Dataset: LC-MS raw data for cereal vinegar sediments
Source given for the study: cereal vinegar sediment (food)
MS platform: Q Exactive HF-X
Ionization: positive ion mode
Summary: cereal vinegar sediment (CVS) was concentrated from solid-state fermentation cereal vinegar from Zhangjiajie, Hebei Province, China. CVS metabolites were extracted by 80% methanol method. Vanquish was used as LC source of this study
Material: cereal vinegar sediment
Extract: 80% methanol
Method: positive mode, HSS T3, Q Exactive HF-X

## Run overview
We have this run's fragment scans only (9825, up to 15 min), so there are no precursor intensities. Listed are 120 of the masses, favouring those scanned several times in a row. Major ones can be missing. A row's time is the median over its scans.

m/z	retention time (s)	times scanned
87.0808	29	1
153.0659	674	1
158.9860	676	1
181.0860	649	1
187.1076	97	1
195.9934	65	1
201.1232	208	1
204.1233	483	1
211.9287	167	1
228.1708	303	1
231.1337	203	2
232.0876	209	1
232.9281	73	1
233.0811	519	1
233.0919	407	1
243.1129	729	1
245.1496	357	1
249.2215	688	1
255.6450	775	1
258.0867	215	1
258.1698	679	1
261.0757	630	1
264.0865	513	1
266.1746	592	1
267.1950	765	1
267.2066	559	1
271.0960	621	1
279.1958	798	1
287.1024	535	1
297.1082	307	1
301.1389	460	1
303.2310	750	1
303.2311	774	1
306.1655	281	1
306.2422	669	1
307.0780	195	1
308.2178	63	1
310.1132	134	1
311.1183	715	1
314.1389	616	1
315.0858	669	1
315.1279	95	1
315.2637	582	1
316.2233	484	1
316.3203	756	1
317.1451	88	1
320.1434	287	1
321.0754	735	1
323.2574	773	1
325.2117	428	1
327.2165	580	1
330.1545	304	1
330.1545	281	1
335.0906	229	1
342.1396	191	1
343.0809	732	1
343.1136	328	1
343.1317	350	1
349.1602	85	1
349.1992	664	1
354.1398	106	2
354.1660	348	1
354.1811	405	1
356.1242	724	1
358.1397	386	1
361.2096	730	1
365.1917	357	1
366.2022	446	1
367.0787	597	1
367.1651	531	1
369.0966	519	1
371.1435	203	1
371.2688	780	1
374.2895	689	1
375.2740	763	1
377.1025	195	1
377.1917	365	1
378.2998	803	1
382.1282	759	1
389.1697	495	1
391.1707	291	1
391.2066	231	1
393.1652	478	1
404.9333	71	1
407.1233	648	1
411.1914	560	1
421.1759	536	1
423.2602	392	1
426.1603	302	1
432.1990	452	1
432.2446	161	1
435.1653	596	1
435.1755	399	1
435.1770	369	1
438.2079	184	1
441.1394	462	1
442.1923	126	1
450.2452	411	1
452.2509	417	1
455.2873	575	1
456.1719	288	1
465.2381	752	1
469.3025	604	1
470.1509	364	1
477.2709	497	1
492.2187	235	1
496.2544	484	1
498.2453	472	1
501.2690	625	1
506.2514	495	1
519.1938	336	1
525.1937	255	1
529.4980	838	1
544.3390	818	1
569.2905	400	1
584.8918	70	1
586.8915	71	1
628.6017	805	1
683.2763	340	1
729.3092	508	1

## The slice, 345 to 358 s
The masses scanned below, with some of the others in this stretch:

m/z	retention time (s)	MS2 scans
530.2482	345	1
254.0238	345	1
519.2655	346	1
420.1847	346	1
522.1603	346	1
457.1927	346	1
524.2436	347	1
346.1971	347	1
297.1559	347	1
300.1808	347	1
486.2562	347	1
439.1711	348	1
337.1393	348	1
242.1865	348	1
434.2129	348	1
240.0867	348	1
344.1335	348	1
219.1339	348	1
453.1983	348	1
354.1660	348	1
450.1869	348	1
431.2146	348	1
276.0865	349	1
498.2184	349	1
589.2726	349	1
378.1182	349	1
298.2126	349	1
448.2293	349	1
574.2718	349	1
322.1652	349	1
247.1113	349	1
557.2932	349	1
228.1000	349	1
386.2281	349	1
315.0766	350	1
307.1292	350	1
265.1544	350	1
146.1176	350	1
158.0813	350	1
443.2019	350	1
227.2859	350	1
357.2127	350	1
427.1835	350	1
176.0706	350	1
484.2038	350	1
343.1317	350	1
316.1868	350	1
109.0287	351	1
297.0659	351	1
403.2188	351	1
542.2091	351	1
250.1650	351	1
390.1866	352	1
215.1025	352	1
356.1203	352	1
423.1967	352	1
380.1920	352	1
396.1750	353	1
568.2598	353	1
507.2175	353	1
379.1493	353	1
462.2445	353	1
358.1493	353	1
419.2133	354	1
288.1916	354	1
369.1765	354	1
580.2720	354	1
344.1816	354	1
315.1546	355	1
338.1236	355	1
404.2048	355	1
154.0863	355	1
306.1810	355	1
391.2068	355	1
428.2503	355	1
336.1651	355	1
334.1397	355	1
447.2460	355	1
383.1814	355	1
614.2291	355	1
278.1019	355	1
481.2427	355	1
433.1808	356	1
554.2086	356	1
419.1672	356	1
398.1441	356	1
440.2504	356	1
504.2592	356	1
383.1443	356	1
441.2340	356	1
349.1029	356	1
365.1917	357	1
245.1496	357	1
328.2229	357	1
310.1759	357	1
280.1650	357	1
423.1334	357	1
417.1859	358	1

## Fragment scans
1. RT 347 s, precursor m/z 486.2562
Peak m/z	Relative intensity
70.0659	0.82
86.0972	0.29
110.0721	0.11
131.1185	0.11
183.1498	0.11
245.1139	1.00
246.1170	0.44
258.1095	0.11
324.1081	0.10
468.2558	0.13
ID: Likely formula C21H35N5O8 ([M+H]+, ion C21H36N5O8+).
Peaks: m/z 70.0659 C4H8N+; m/z 86.0972 C5H12N+; m/z 110.0721 C5H8N3+; m/z 131.1185 C6H15N2O+; m/z 183.1498 C10H19N2O+; m/z 245.1139 C10H17N2O5+; m/z 258.1095 C10H16N3O5+

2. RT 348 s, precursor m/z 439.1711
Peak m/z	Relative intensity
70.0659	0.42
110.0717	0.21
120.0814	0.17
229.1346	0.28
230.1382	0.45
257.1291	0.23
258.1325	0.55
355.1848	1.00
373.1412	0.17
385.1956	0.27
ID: Fragments with one fitting formula: 120.0814 C8H10N+, 110.0717 C5H8N3+, 70.0659 C4H8N+. Often a marker: 120.0814 (phenylalanine immonium), 110.0717 (histidine immonium), 70.0659 (proline immonium); isomers are possible.

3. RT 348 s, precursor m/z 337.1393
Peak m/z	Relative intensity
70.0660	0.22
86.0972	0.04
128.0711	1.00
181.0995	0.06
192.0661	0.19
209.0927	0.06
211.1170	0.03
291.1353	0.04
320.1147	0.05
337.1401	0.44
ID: Likely formula C16H20N2O6 ([M+H]+, ion C16H21N2O6+).
Peaks: m/z 70.0660 C4H8N+; m/z 86.0972 C5H12N+; m/z 128.0711 C6H10NO2+; m/z 192.0661 C10H10NO3+; m/z 209.0927 C10H13N2O3+; m/z 320.1147 C16H18NO6+; m/z 337.1401 C16H21N2O6+ precursor

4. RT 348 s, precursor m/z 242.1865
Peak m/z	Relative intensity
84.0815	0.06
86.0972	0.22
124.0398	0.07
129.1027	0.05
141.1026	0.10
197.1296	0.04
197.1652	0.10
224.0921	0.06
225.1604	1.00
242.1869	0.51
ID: Ion formula probably C12H24N3O2+.
Peaks: m/z 84.0815 C5H10N+; m/z 86.0972 C5H12N+; m/z 124.0398 C6H6NO2+; m/z 129.1027 C6H13N2O+; m/z 141.1026 C7H13N2O+; m/z 197.1296 C10H17N2O2+; m/z 197.1652 C11H21N2O+; m/z 225.1604 C12H21N2O2+; m/z 242.1869 C12H24N3O2+ precursor

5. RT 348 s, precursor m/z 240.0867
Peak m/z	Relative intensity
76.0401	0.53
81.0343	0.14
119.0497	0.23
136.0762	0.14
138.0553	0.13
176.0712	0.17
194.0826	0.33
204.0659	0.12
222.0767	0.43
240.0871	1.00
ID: Likely formula C11H13NO5 ([M+H]+, ion C11H14NO5+).
Peaks: m/z 76.0401 C2H6NO2+; m/z 81.0343 C5H5O+; m/z 119.0497 C8H7O+; m/z 136.0762 C8H10NO+; m/z 138.0553 C7H8NO2+; m/z 176.0712 C10H10NO2+; m/z 194.0826 C10H12NO3+; m/z 204.0659 C11H10NO3+; m/z 222.0767 C11H12NO4+; m/z 240.0871 C11H14NO5+ precursor

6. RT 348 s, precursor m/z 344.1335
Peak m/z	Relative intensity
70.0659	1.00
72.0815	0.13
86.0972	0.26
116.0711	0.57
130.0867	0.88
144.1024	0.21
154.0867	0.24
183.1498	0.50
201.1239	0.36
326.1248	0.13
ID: Mass differences fit H2O to 326.1248. Fragments with one fitting formula: 154.0867 C8H12NO2+, 144.1024 C7H14NO2+, 130.0867 C6H12NO2+, 116.0711 C5H10NO2+, 86.0972 C5H12N+, 72.0815 C4H10N+, 70.0659 C4H8N+. Often a marker: 86.0972 (leucine or isoleucine immonium), 70.0659 (proline immonium); isomers are possible.

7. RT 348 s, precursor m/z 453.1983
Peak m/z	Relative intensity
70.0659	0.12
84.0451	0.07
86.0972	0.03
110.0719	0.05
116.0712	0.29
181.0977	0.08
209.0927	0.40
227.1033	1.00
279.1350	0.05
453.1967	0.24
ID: Ion formula probably C20H29N4O8+. This ion alone may not settle the call.
Peaks: m/z 70.0659 C4H8N+; m/z 84.0451 C4H6NO+; m/z 110.0719 C5H8N3+; m/z 116.0712 C5H10NO2+; m/z 181.0977 C9H13N2O2+; m/z 209.0927 C10H13N2O3+; m/z 227.1033 C10H15N2O4+; m/z 279.1350 C14H19N2O4+; m/z 453.1967 C20H29N4O8+ precursor

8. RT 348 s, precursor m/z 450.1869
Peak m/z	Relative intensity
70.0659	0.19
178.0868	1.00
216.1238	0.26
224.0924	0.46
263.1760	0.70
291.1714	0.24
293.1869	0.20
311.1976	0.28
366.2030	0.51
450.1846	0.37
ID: Ranked ion formulas (unconfirmed): C21H28N3O8+, score 0.65. If right, neutral C21H27N3O8, [M+H]+. If C21H28N3O8+: assigned product ions: 366.2030 C18H28N3O5+, 293.1869 C16H25N2O3+, 291.1714 C16H23N2O3+, 263.1760 C15H23N2O2+, 224.0924 C11H14NO4+, 216.1238 C10H18NO4+, 178.0868 C10H12NO2+, 70.0659 C4H8N+.

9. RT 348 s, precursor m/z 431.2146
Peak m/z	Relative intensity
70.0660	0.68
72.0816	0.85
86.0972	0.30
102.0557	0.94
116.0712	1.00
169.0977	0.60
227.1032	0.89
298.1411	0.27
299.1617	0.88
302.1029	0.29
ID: Ion formula probably C18H31N4O8+. This ion alone may not settle the call.
Peaks: m/z 70.0660 C4H8N+; m/z 72.0816 C4H10N+; m/z 86.0972 C5H12N+; m/z 102.0557 C4H8NO2+; m/z 116.0712 C5H10NO2+; m/z 169.0977 C8H13N2O2+; m/z 227.1032 C10H15N2O4+; m/z 298.1411 C13H20N3O5+; m/z 299.1617 C14H23N2O5+; m/z 302.1029 C16H16NO5+

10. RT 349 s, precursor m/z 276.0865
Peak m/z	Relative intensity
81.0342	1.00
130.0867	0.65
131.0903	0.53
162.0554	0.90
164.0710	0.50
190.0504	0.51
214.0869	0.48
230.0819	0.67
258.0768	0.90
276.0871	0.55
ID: Likely formula C14H13NO5 ([M+H]+, ion C14H14NO5+).
Peaks: m/z 81.0342 C5H5O+; m/z 162.0554 C9H8NO2+; m/z 164.0710 C9H10NO2+; m/z 190.0504 C10H8NO3+; m/z 214.0869 C13H12NO2+; m/z 230.0819 C13H12NO3+; m/z 258.0768 C14H12NO4+; m/z 276.0871 C14H14NO5+ precursor

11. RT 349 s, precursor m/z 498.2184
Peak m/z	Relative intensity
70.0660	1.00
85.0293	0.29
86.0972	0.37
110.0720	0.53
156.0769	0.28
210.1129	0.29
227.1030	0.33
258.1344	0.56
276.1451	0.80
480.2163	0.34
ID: Ion formula probably C20H36NO13+.
Peaks: m/z 70.0660 C4H8N+; m/z 85.0293 C4H5O2+; m/z 86.0972 C5H12N+; m/z 210.1129 C11H16NO3+; m/z 258.1344 C12H20NO5+; m/z 276.1451 C12H22NO6+

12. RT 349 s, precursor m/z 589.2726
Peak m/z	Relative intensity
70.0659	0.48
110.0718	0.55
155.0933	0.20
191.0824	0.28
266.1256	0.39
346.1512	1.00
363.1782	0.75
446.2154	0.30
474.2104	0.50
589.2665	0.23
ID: Likely formula C26H36N8O8 ([M+H]+, ion C26H37N8O8+).
Possible structures for C26H36N8O8 [M+H]+ (probability): NC(=O)CCC(NC(=O)C(Cc1cnc[nH]1)NC(=O)C1CCCN1C(=O)C1CCC(=O)N1)C(=O)N1CCCC1C(=O)O (in silico), p=0.14; something else, p=0.86
Peaks: m/z 70.0659 C4H8N+; m/z 110.0718 C5H8N3+; m/z 155.0933 C6H11N4O+; m/z 191.0824 C10H11N2O2+; m/z 446.2154 C20H28N7O5+; m/z 474.2104 C21H28N7O6+

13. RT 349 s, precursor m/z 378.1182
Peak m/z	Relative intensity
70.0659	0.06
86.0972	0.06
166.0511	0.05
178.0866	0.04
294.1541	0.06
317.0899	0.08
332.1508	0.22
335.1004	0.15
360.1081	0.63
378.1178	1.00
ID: Fragments with one fitting formula: 86.0972 C5H12N+, 70.0659 C4H8N+.

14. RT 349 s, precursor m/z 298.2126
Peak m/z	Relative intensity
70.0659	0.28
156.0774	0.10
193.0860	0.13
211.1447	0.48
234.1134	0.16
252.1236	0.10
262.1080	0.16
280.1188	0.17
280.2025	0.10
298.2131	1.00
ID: Mass differences fit H2O to 280.2025. Fragments with one fitting formula: 156.0774 C6H10N3O2+, 70.0659 C4H8N+. Often a marker: 70.0659 (proline immonium); isomers are possible.

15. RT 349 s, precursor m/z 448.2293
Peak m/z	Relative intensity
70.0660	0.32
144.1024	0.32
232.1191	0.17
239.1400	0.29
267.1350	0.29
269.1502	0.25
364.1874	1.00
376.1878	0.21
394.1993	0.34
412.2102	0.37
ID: Ranked ion formulas (unconfirmed): C19H34N3O9+, score 0.31. Mass differences fit 2 H2O to 412.2102, 3 H2O to 394.1993. Fragments with one fitting formula: 144.1024 C7H14NO2+, 70.0660 C4H8N+. Often a marker: 70.0660 (proline immonium); isomers are possible.

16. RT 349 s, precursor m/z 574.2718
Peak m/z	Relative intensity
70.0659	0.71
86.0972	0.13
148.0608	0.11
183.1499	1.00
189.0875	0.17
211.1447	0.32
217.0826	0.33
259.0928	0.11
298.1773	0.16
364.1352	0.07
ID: Likely formula C24H39N5O11 ([M+H]+, ion C24H40N5O11+). Likely class: Polypeptides.
Peaks: m/z 70.0659 C4H8N+; m/z 86.0972 C5H12N+; m/z 148.0608 C5H10NO4+; m/z 183.1499 C10H19N2O+; m/z 189.0875 C7H13N2O4+; m/z 211.1447 C11H19N2O2+; m/z 217.0826 C8H13N2O5+; m/z 259.0928 C10H15N2O6+; m/z 298.1773 C14H24N3O4+

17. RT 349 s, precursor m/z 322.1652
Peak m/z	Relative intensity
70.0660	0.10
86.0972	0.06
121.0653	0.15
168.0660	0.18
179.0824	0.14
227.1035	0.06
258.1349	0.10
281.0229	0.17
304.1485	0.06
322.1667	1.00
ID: Reads as calcium adduct ion (CaC12H27N4O2Na+).

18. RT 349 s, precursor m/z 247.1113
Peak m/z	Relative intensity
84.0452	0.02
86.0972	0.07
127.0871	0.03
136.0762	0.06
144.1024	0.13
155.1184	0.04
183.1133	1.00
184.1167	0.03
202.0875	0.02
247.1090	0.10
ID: Ion formula C10H19N2O3S+; adduct and structure open. Likely class: Carboxylic acids and derivatives.
Peaks: m/z 86.0972 C5H12N+; m/z 136.0762 C8H10NO+; m/z 144.1024 C7H14NO2+; m/z 183.1133 C9H15N2O2+

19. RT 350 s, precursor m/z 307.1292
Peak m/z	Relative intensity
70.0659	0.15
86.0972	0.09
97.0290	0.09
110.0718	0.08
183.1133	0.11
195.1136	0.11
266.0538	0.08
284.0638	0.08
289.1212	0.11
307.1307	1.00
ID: Ion formula C15H19N2O5+; adduct and structure open.
Peaks: m/z 70.0659 C4H8N+; m/z 86.0972 C5H12N+; m/z 97.0290 C5H5O2+; m/z 183.1133 C9H15N2O2+; m/z 195.1136 C10H15N2O2+; m/z 307.1307 C15H19N2O5+ precursor

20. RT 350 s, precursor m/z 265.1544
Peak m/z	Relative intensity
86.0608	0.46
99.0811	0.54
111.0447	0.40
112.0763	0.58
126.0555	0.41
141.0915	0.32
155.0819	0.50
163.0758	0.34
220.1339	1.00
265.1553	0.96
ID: Ion formula probably C14H21N2O3+.
Peaks: m/z 86.0608 C4H8NO+; m/z 99.0811 C6H11O+; m/z 111.0447 C6H7O2+; m/z 112.0763 C6H10NO+; m/z 126.0555 C6H8NO2+; m/z 141.0915 C8H13O2+; m/z 155.0819 C7H11N2O2+; m/z 163.0758 C10H11O2+; m/z 220.1339 C13H18NO2+; m/z 265.1553 C14H21N2O3+ precursor

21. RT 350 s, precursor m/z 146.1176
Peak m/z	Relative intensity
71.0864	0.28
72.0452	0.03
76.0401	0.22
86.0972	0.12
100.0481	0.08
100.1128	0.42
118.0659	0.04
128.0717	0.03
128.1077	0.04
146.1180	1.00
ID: Ion formula C7H16NO2+; adduct and structure open. Likely class: Carboxylic acids and derivatives.
Peaks: m/z 71.0864 C5H11+; m/z 72.0452 C3H6NO+; m/z 76.0401 C2H6NO2+; m/z 86.0972 C5H12N+; m/z 100.1128 C6H14N+; m/z 128.1077 C7H14NO+; m/z 146.1180 C7H16NO2+ precursor

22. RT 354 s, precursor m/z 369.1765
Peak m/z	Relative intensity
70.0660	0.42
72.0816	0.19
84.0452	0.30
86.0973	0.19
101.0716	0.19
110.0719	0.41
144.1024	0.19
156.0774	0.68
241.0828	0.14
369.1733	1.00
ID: Ranked ion formulas (unconfirmed): C16H25N4O6+, score 0.53. If right, neutral C16H24N4O6, [M+H]+. If C16H25N4O6+: fragment formulas: 241.0828 C10H13N2O5+, 156.0774 C6H10N3O2+, 144.1024 C7H14NO2+, 110.0719 C5H8N3+, 101.0716 C4H9N2O+, 86.0973 C5H12N+, 84.0452 C4H6NO+, 72.0816 C4H10N+, 70.0660 C4H8N+.

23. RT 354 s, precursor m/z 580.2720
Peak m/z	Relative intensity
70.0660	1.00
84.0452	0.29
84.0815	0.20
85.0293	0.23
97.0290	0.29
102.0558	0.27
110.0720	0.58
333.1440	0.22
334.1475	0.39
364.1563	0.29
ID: Fragments with one fitting formula: 110.0720 C5H8N3+, 102.0558 C4H8NO2+, 97.0290 C5H5O2+, 85.0293 C4H5O2+, 84.0815 C5H10N+, 84.0452 C4H6NO+, 70.0660 C4H8N+. Often a marker: 110.0720 (histidine immonium), 84.0815 (lysine or pipecolate immonium), 84.0452 (glutamate or glutamine fragment); isomers are possible.

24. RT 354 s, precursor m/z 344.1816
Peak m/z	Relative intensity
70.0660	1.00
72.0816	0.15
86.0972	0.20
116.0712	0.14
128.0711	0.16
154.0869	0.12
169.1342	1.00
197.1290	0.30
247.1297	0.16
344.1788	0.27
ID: Tentatively Pro-Val-Glu, CC(C)C(NC(=O)C1CCCN1)C(=O)NC(CCC(=O)O)C(=O)O or a related isomer (C15H25N3O6, [M+H]+).
Peaks: m/z 70.0660 C4H8N+; m/z 72.0816 C4H10N+; m/z 86.0972 C5H12N+; m/z 116.0712 C5H10NO2+; m/z 128.0711 C6H10NO2+; m/z 154.0869 C8H12NO2+; m/z 169.1342 C9H17N2O+; m/z 197.1290 C10H17N2O2+; m/z 247.1297 C10H19N2O5+

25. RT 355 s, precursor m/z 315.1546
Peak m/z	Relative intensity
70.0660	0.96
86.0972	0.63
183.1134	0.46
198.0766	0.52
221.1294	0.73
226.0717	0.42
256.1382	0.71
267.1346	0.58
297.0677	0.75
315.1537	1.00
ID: Mass differences fit C5H8O4 to 183.1134. Fragments with one fitting formula: 86.0972 C5H12N+, 70.0660 C4H8N+. Often a marker: 86.0972 (leucine or isoleucine immonium), 70.0660 (proline immonium); isomers are possible.

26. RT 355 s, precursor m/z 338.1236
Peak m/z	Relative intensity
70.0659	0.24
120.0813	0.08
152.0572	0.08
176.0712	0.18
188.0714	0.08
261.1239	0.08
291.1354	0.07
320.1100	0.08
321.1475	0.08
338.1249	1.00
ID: Ion formula probably C16H20NO7+. This ion alone may not settle the call.
Peaks: m/z 70.0659 C4H8N+; m/z 120.0813 C8H10N+; m/z 176.0712 C10H10NO2+; m/z 188.0714 C11H10NO2+; m/z 338.1249 C16H20NO7+ precursor

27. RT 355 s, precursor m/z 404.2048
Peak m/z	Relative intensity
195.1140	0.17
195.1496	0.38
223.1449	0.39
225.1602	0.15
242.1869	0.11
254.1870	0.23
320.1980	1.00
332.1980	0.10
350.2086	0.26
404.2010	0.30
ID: No confident match or formula.

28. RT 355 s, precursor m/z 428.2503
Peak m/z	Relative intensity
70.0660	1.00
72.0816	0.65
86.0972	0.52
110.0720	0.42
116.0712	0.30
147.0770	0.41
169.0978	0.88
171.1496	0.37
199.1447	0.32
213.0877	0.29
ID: Likely formula C19H33N5O6 ([M+H]+, ion C19H34N5O6+).
Peaks: m/z 70.0660 C4H8N+; m/z 72.0816 C4H10N+; m/z 86.0972 C5H12N+; m/z 110.0720 C5H8N3+; m/z 116.0712 C5H10NO2+; m/z 147.0770 C5H11N2O3+; m/z 169.0978 C8H13N2O2+; m/z 171.1496 C9H19N2O+; m/z 199.1447 C10H19N2O2+; m/z 213.0877 C9H13N2O4+

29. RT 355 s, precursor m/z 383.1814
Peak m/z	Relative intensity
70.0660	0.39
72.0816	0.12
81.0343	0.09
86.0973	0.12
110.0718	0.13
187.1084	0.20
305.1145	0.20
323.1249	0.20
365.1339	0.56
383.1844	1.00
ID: Fragments with one fitting formula: 110.0718 C5H8N3+, 86.0973 C5H12N+, 81.0343 C5H5O+, 72.0816 C4H10N+, 70.0660 C4H8N+. Often a marker: 110.0718 (histidine immonium), 86.0973 (leucine or isoleucine immonium), 70.0660 (proline immonium); isomers are possible.

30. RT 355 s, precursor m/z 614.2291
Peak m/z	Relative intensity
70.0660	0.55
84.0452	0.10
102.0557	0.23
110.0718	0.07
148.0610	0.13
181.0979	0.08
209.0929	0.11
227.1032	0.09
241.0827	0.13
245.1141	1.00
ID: Fragments with one fitting formula: 110.0718 C5H8N3+, 102.0557 C4H8NO2+, 84.0452 C4H6NO+, 70.0660 C4H8N+. Often a marker: 70.0660 (proline immonium); isomers are possible.

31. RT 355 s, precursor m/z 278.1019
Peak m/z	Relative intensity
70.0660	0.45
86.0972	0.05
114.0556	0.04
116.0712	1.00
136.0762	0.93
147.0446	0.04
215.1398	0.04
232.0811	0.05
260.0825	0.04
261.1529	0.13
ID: Likely formula C14H15NO5 ([M+H]+, ion C14H16NO5+). Likely class: Carboxylic acids and derivatives.
Peaks: m/z 70.0660 C4H8N+; m/z 114.0556 C5H8NO2+; m/z 116.0712 C5H10NO2+; m/z 136.0762 C8H10NO+; m/z 147.0446 C9H7O2+

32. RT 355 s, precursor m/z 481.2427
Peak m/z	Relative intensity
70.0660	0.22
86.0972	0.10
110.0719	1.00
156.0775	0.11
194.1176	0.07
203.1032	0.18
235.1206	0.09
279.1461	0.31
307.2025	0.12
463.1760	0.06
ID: Fragments with one fitting formula: 156.0775 C6H10N3O2+, 110.0719 C5H8N3+, 86.0972 C5H12N+, 70.0660 C4H8N+. Often a marker: 110.0719 (histidine immonium), 70.0660 (proline immonium); isomers are possible.

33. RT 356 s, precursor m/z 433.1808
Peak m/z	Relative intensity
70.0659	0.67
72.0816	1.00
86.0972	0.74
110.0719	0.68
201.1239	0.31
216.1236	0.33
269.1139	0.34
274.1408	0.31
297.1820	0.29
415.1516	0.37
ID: Fragments with one fitting formula: 110.0719 C5H8N3+, 86.0972 C5H12N+, 72.0816 C4H10N+, 70.0659 C4H8N+. Often a marker: 110.0719 (histidine immonium), 86.0972 (leucine or isoleucine immonium), 70.0659 (proline immonium); isomers are possible.

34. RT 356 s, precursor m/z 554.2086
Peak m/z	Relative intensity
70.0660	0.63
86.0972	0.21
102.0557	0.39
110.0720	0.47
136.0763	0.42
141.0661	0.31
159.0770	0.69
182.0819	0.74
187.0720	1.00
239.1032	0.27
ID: Ion formula probably C23H32N5O11+. Likely class: Polypeptides.
Possible structures for C23H31N5O11 [M+H]+ (probability): NCC(=O)NC(CCC(=O)O)C(=O)NCC(=O)NC(CCC(=O)O)C(=O)NC(Cc1ccc(O)cc1)C(=O)O (in silico), p=0.05; NC(CCC(=O)O)C(=O)NC(CCC(=O)O)C(=O)NCC(=O)NCC(=O)NC(Cc1ccc(O)cc1)C(=O)O (in silico), p=0.05; something else, p=0.90
Peaks: m/z 70.0660 C4H8N+; m/z 86.0972 C5H12N+; m/z 102.0557 C4H8NO2+; m/z 110.0720 C5H8N3+; m/z 136.0763 C8H10NO+; m/z 141.0661 C6H9N2O2+; m/z 159.0770 C6H11N2O3+; m/z 182.0819 C9H12NO3+; m/z 187.0720 C7H11N2O4+; m/z 239.1032 C11H15N2O4+

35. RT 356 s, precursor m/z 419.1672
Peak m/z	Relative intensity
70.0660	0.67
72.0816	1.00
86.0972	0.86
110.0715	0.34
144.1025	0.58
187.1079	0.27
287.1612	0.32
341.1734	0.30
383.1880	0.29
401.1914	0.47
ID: Ranked ion formulas (unconfirmed): C18H23N6O6+, score 0.18. Fragments with one fitting formula: 144.1025 C7H14NO2+, 110.0715 C5H8N3+, 86.0972 C5H12N+, 72.0816 C4H10N+, 70.0660 C4H8N+. Often a marker: 110.0715 (histidine immonium), 86.0972 (leucine or isoleucine immonium), 70.0660 (proline immonium); isomers are possible.

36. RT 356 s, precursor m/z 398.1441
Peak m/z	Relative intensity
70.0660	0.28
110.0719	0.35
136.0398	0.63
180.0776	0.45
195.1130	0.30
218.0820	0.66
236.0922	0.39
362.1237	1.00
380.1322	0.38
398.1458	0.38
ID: Ion formula probably C18H24NO9+.
Peaks: m/z 70.0660 C4H8N+; m/z 136.0398 C7H6NO2+; m/z 218.0820 C12H12NO3+; m/z 236.0922 C12H14NO4+; m/z 362.1237 C18H20NO7+; m/z 398.1458 C18H24NO9+ precursor

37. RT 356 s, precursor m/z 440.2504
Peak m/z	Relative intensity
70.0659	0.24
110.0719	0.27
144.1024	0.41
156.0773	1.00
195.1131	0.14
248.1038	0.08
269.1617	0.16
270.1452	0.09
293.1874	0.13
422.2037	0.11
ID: Likely formula C20H33N5O6 ([M+H]+, ion C20H34N5O6+).
Peaks: m/z 70.0659 C4H8N+; m/z 110.0719 C5H8N3+; m/z 144.1024 C7H14NO2+; m/z 156.0773 C6H10N3O2+; m/z 195.1131 C10H15N2O2+; m/z 248.1038 C12H14N3O3+; m/z 269.1617 C12H21N4O3+; m/z 270.1452 C12H20N3O4+; m/z 293.1874 C16H25N2O3+

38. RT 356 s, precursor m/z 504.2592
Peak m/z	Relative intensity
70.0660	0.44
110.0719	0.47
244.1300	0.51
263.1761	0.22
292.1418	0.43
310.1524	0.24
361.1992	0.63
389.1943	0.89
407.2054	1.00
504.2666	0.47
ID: Fragments with one fitting formula: 110.0719 C5H8N3+, 70.0660 C4H8N+. Often a marker: 110.0719 (histidine immonium), 70.0660 (proline immonium); isomers are possible.

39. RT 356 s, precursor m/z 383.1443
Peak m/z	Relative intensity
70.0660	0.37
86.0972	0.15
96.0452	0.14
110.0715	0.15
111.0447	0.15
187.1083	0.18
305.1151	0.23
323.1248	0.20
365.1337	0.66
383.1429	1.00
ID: Mass differences fit C2H4O2 to 323.1248. Fragments with one fitting formula: 111.0447 C6H7O2+, 110.0715 C5H8N3+, 96.0452 C5H6NO+, 86.0972 C5H12N+, 70.0660 C4H8N+. Often a marker: 110.0715 (histidine immonium), 86.0972 (leucine or isoleucine immonium), 70.0660 (proline immonium); isomers are possible.

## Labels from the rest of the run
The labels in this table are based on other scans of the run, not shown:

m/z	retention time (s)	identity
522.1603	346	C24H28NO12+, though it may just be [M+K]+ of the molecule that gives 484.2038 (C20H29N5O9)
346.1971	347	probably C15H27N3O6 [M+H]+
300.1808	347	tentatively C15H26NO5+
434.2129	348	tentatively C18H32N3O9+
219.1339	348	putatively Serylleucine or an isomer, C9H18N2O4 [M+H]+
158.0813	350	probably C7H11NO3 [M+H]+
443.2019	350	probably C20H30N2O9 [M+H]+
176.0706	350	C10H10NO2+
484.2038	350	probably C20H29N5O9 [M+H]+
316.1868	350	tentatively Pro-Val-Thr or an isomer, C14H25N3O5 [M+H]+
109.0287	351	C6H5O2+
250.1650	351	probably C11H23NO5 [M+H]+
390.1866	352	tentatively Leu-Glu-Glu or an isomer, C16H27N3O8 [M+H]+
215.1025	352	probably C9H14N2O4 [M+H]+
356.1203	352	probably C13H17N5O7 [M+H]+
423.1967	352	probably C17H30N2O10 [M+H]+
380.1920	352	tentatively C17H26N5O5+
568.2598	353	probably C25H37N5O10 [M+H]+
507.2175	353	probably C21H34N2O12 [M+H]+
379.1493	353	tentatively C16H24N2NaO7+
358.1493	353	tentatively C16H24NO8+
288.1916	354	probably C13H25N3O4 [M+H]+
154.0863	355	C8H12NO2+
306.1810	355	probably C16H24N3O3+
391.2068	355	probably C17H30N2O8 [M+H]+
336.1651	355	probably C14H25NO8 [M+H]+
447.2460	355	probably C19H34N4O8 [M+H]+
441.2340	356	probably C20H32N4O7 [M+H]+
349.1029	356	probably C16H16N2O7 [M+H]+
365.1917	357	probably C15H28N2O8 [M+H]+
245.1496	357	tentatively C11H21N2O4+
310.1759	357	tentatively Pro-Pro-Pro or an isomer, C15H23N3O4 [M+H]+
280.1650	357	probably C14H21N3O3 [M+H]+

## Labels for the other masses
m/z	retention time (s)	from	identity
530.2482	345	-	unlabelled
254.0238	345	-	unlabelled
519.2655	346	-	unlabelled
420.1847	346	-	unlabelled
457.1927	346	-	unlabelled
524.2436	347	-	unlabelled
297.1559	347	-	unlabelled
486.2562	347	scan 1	probably C21H35N5O8 [M+H]+
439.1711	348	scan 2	unlabelled
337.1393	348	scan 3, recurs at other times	probably C16H20N2O6 [M+H]+ (perhaps background, or a peak's tail)
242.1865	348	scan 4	tentatively C12H24N3O2+
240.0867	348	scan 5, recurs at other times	probably C11H13NO5 [M+H]+ (perhaps background, or a peak's tail)
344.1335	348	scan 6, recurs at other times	unlabelled (perhaps background, or a peak's tail)
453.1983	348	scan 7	tentatively C20H29N4O8+
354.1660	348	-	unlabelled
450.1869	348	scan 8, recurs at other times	unlabelled (perhaps background, or a peak's tail)
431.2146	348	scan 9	tentatively C18H31N4O8+
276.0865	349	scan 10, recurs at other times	probably C14H13NO5 [M+H]+ (perhaps background, or a peak's tail)
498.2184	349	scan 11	tentatively C20H36NO13+
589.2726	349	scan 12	probably C26H36N8O8 [M+H]+
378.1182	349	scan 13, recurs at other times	unlabelled (perhaps background, or a peak's tail)
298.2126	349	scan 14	unlabelled
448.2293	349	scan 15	unlabelled
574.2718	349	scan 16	probably C24H39N5O11 [M+H]+
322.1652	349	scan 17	probably a calcium adduct ion
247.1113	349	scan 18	C10H19N2O3S+
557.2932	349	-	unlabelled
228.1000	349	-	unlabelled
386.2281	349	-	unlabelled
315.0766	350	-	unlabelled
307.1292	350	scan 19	C15H19N2O5+
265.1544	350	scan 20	tentatively C14H21N2O3+
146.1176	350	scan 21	C7H16NO2+
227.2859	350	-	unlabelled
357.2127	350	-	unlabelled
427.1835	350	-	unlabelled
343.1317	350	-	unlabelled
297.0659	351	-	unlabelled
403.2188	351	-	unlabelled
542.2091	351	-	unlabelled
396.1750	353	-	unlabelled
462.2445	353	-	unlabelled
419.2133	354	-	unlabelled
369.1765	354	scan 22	unlabelled
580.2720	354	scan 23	unlabelled
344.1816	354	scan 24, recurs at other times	tentatively Pro-Val-Glu or an isomer, C15H25N3O6 [M+H]+ (perhaps background, or a peak's tail)
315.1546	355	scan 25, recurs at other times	unlabelled (perhaps background, or a peak's tail)
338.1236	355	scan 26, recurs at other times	tentatively C16H20NO7+ (perhaps background, or a peak's tail)
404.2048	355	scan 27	unlabelled
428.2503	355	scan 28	probably C19H33N5O6 [M+H]+
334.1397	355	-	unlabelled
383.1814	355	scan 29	unlabelled
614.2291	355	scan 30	unlabelled
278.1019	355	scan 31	probably C14H15NO5 [M+H]+
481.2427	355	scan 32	unlabelled
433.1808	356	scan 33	unlabelled
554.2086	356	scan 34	tentatively C23H32N5O11+
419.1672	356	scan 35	unlabelled
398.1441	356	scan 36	tentatively C18H24NO9+
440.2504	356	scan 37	probably C20H33N5O6 [M+H]+
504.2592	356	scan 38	unlabelled
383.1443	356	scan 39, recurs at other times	unlabelled (perhaps background, or a peak's tail)
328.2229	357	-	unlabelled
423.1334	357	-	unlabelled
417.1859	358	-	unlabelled